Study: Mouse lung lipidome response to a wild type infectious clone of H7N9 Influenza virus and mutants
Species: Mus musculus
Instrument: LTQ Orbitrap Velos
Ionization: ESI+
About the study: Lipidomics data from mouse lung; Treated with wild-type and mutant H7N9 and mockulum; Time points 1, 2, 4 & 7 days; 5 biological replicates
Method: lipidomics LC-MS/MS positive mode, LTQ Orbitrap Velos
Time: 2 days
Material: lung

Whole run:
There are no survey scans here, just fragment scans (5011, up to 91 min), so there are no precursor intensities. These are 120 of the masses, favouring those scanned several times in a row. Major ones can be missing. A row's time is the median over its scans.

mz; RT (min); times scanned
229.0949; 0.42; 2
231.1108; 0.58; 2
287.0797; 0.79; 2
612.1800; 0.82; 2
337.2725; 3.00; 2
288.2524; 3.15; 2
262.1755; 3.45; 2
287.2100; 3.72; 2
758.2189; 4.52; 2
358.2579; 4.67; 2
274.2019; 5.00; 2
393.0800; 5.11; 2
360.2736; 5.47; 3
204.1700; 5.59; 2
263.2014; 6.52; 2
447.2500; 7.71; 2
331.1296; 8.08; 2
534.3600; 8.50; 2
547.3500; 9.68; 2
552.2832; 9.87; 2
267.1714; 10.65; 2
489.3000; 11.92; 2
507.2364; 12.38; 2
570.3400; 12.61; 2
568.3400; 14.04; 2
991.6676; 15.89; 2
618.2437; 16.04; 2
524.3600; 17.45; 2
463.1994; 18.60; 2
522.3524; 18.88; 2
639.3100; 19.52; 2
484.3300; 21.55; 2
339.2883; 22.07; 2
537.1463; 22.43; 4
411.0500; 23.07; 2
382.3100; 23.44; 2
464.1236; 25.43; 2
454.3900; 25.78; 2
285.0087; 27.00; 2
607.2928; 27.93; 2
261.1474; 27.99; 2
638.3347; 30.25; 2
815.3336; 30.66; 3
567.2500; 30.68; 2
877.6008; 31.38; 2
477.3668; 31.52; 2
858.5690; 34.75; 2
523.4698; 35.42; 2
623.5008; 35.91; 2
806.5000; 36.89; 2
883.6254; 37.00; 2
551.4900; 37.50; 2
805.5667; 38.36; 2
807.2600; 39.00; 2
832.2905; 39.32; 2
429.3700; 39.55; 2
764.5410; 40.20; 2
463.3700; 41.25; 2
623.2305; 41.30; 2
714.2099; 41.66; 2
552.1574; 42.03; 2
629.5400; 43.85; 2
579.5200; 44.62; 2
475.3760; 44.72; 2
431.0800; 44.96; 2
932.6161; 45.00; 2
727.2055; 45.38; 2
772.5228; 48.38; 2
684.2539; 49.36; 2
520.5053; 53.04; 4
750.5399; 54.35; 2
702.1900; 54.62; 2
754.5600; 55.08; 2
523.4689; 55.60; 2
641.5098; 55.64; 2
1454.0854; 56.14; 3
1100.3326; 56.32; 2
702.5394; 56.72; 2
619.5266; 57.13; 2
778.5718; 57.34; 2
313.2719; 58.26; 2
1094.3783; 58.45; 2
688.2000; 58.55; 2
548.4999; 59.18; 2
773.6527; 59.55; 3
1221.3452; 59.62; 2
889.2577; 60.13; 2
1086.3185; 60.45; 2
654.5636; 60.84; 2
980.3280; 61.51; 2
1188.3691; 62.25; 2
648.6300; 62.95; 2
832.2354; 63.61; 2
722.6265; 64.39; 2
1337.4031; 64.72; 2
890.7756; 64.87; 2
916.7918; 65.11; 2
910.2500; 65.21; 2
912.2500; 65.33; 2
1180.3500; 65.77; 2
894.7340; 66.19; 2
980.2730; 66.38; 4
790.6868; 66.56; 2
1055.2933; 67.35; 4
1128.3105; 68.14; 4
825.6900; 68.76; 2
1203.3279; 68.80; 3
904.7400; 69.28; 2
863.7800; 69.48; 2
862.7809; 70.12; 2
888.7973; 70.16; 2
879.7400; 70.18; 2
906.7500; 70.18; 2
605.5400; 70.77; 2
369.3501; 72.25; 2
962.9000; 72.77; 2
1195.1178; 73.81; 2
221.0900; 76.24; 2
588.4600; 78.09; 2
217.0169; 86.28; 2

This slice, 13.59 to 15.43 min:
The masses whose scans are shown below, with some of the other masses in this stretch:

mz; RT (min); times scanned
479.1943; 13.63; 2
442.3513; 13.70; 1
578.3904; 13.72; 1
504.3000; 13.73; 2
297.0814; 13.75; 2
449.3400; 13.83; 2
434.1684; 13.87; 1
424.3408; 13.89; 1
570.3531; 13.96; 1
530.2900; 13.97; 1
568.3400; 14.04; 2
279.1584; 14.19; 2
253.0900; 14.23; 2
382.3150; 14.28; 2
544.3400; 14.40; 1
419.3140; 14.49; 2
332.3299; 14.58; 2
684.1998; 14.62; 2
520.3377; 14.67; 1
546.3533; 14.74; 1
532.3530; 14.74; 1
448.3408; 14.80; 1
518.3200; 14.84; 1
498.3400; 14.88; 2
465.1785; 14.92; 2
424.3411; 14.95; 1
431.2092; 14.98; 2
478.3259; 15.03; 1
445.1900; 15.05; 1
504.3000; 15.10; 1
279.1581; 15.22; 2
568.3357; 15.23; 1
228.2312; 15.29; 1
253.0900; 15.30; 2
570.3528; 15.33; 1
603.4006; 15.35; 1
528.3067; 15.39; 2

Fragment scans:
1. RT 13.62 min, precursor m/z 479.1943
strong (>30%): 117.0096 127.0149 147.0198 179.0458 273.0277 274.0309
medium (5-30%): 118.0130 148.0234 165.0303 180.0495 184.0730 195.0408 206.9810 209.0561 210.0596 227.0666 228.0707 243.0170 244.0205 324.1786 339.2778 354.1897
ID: Ion C21H37O8P2+, likely [M+H]+ of C21H36O8P2; structure open. A better scan would help confirm this.
Chance of each structure for C21H36O8P2 [M+H]+: COP(=O)(OC)OCC1(CO)COP(Oc2ccc(C(C)(C)C)cc2C(C)(C)C)OC1 (in silico): 10%; something else: 90%
Peak formulas, by exact mass: 273.0277: C7H15O7P2+; 243.0170: C6H13O6P2+; 209.0561: C7H14O5P+; 206.9810: C2H9O7P2+; 195.0408: C6H12O5P+; 179.0458: C6H12O4P+; 165.0303: C5H10O4P+; 147.0198: C5H8O3P+; 127.0149: C2H8O4P+

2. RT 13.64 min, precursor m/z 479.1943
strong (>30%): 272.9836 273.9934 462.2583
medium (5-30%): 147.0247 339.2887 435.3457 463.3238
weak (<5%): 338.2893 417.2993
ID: Ion formula probably C21H37O8P2+. A better scan would help confirm this. Much of the strong signal is not assigned to this ion.

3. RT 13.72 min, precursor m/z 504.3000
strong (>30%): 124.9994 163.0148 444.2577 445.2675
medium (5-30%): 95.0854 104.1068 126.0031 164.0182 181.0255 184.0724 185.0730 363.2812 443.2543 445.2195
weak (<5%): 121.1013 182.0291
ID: Ion formula probably C21H46NO12+. This spectrum alone may not be enough to confirm it.

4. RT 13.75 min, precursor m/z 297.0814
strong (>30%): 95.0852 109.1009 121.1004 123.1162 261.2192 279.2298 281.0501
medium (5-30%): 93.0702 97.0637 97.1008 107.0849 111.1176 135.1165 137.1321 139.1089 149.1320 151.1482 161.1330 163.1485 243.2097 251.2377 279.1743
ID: Fragments with one fitting formula: 95.0852 C7H11+, 93.0702 C7H9+.

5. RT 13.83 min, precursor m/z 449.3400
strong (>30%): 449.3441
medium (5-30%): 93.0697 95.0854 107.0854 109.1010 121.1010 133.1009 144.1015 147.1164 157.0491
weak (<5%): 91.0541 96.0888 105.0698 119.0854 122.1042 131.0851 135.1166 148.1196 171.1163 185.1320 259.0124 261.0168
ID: Fragments with one fitting formula: 171.1163 C13H15+, 147.1164 C11H15+, 144.1015 C7H14NO2+, 135.1166 C10H15+, 133.1009 C10H13+, 131.0851 C10H11+, 121.1010 C9H13+, 119.0854 C9H11+, 109.1010 C8H13+, 107.0854 C8H11+, 105.0698 C8H9+, 95.0854 C7H11+, 93.0697 C7H9+, 91.0541 C7H7+. Possible markers: 91.0541 (benzyl or tropylium).

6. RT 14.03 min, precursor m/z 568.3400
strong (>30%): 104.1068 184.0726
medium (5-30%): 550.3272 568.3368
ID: Probably LPC 22:6, C30H50NO7P, as [M+H]+.
Peak formulas, by exact mass: 568.3368: precursor; 550.3272: C30H49NO6P+ (H2O lost); 184.0726: C5H15NO4P+; 104.1068: C5H14NO+

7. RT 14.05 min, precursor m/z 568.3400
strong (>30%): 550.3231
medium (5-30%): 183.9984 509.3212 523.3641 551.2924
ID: The ion is C30H51NO7P+. A better scan would help confirm this.

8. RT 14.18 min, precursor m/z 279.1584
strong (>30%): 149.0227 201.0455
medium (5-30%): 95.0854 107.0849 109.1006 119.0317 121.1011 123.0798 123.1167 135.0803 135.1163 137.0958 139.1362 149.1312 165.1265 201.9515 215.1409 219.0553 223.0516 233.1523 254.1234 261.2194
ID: Ion C16H23O4+, likely [M+H]+ of C16H22O4; structure open.
Peak formulas, by exact mass: 233.1523: C15H21O2+ (CH2O2 lost); 165.1265: C11H17O+ (C5H6O3 lost); 149.1312: C11H17+ (C5H6O4 lost); 149.0227: C8H5O3+ (C8H18O lost); 137.0958: C9H13O+ (C7H10O3 lost); 135.1163: C10H15+ (C6H8O4 lost); 135.0803: C9H11O+ (C7H12O3 lost); 123.1167: C9H15+ (C7H8O4 lost); 123.0798: C8H11O+ (C8H12O3 lost); 121.1011: C9H13+ (C7H10O4 lost); 109.1006: C8H13+ (C8H10O4 lost); 107.0849: C8H11+ (C8H12O4 lost); 95.0854: C7H11+ (C9H12O4 lost)

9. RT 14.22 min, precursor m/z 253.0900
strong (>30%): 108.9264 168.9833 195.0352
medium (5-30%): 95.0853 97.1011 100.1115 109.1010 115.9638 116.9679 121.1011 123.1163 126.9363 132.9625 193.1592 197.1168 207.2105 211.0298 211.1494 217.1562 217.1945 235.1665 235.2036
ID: Fragments with one fitting formula: 123.1163 C9H15+, 121.1011 C9H13+, 109.1010 C8H13+, 97.1011 C7H13+, 95.0853 C7H11+.

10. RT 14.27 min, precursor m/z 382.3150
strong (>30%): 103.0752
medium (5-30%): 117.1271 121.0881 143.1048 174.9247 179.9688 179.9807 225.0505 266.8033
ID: Fragments with one fitting formula: 117.1271 C7H17O+, 103.0752 C5H11O2+.

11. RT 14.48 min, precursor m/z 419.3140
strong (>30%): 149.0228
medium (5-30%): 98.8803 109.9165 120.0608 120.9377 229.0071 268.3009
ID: Ion C26H43O4+, likely [M+H]+ of C26H42O4; structure open. Class: Benzene and substituted derivatives.
Chance of each structure for C26H42O4 [M+H]+: Diisononyl phthalate, CC(C)CCCCCCOC(=O)c1ccccc1C(=O)OCCCCCCC(C)C: 18%; Octyl decyl phthalate, CCCCCCCCCCOC(=O)c1ccccc1C(=O)OCCCCCCCC: 5%; Dinonyl phthalate, CCCCCCCCCOC(=O)c1ccccc1C(=O)OCCCCCCCCC: 3%; something else: 74%
Peak formulas, by exact mass: 149.0228: C8H5O3+

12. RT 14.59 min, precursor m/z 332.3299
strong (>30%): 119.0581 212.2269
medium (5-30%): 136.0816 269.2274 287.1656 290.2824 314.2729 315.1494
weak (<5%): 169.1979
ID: Ion formula probably C23H42N+. Much of the strong signal is not assigned to this ion.

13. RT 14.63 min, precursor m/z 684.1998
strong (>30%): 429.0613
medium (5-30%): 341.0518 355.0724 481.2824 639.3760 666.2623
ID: Reads as siloxane background ion. A better scan would help confirm this.

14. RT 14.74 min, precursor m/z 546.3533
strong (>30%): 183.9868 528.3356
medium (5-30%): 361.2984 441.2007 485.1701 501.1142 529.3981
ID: Ion formula probably C28H53NO7P+. A better scan would help confirm this.

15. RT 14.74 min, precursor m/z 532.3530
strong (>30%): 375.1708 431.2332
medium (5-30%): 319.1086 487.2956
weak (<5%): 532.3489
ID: Precursor loses C2H7N to 487.2956. Candidate ion formulas, none certain: C31H51NO4P+, score 0.32.

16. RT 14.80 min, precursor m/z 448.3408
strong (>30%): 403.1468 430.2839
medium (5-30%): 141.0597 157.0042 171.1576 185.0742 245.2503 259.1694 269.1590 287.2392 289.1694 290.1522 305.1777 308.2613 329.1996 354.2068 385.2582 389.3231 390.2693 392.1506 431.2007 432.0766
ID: Ion formula probably C27H46NO4+. Much of the strong signal is not assigned to this ion.

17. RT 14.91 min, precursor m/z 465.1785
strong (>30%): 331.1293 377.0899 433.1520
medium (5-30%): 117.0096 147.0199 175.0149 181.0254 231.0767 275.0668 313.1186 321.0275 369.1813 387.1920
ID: Precursor loses CH4O to 433.1520. Candidate ion formulas, none certain: C20H35O8P2+, score 0.53. Top candidate: [M+H]+ of C20H34O8P2. If C20H35O8P2+: assigned ions: 433.1520 C19H31O7P2+, 377.0899 C15H23O7P2+, 369.1813 C19H30O5P+, 321.0275 C11H15O7P2+, 313.1186 C15H22O5P+, 231.0767 C10H16O4P+, 181.0254 C5H10O5P+, 175.0149 C6H8O4P+, 147.0199 C5H8O3P+.

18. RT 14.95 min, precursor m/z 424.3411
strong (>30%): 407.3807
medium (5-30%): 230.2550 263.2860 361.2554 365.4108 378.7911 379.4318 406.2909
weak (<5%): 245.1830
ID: Ion formula probably C25H46NO4+. A better scan would help confirm this. Much of the strong signal is not assigned to this ion.

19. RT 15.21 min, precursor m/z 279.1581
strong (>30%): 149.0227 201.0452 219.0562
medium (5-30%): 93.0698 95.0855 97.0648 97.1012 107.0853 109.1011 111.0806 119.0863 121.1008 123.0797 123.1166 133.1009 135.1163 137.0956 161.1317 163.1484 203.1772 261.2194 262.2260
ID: Ion C16H23O4+, likely [M+H]+ of C16H22O4; structure open. Class: Benzene and substituted derivatives.
Peak formulas, by exact mass: 163.1484: C12H19+ (C4H4O4 lost); 161.1317: C12H17+ (C4H6O4 lost); 149.0227: C8H5O3+ (C8H18O lost); 137.0956: C9H13O+ (C7H10O3 lost); 135.1163: C10H15+ (C6H8O4 lost); 133.1009: C10H13+ (C6H10O4 lost); 123.1166: C9H15+ (C7H8O4 lost); 123.0797: C8H11O+ (C8H12O3 lost); 121.1008: C9H13+ (C7H10O4 lost); 111.0806: C7H11O+ (C9H12O3 lost); 109.1011: C8H13+ (C8H10O4 lost); 107.0853: C8H11+ (C8H12O4 lost); 97.1012: C7H13+ (C9H10O4 lost); 97.0648: C6H9O+ (C10H14O3 lost); 95.0855: C7H11+ (C9H12O4 lost); 93.0698: C7H9+ (C9H14O4 lost)

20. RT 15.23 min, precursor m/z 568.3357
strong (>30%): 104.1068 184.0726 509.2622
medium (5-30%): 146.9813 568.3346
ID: Ion C28H52NNaO7P+, likely [M+Na]+ of C28H52NO7P; structure open. Class: Glycerophospholipids.
Peak formulas, by exact mass: 568.3346: precursor; 509.2622: C25H43NaO7P+ (C3H9N lost); 146.9813: C2H5NaO4P+; 104.1068: C5H14NO+

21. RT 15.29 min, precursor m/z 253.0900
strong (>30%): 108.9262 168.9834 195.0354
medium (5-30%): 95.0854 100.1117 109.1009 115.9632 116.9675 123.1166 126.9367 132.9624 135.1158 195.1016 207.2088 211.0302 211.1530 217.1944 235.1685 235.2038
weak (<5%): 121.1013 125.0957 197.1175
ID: Fragments with one fitting formula: 135.1158 C10H15+, 123.1166 C9H15+, 109.1009 C8H13+, 95.0854 C7H11+.

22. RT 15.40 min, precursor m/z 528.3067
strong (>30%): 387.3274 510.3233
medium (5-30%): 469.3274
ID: The ion is C27H47NO7P+. A better scan would help confirm this.

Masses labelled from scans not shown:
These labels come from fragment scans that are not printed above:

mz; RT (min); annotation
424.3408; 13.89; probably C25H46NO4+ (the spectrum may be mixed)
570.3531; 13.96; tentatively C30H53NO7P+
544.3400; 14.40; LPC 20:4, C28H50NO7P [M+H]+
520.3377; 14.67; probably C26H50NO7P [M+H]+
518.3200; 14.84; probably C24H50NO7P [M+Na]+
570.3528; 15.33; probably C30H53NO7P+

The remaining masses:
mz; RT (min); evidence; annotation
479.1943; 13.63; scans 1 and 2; probably C21H36O8P2 [M+H]+
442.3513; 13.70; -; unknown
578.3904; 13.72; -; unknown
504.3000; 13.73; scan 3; tentatively C21H46NO12+
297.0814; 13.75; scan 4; unknown
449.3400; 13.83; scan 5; unknown
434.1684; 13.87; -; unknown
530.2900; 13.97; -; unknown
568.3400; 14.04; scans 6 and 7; likely LPC 22:6, C30H50NO7P [M+H]+
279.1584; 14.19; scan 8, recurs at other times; probably C16H22O4 [M+H]+ (perhaps background, or a peak's tail)
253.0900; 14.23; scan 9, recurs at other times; unknown (perhaps background, or a peak's tail)
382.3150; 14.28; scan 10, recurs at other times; unknown (perhaps background, or a peak's tail)
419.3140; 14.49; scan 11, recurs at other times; probably C26H42O4 [M+H]+ (perhaps background, or a peak's tail)
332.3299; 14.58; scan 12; tentatively C23H42N+ (the spectrum may be mixed)
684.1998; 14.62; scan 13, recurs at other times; probably a siloxane background ion (perhaps background, or a peak's tail)
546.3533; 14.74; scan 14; tentatively C28H53NO7P+
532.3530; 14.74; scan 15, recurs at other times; unknown (perhaps background, or a peak's tail)
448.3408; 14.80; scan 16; tentatively C27H46NO4+ (the spectrum may be mixed)
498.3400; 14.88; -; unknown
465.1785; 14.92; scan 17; unknown
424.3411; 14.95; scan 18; tentatively C25H46NO4+ (the spectrum may be mixed)
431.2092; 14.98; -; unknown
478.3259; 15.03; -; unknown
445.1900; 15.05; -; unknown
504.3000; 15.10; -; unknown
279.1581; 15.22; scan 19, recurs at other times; probably C16H22O4 [M+H]+ (perhaps background, or a peak's tail)
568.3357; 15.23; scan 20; probably C28H52NO7P [M+Na]+
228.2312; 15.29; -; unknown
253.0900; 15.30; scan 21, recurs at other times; unknown (perhaps background, or a peak's tail)
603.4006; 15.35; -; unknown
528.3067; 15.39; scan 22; probably C27H47NO7P+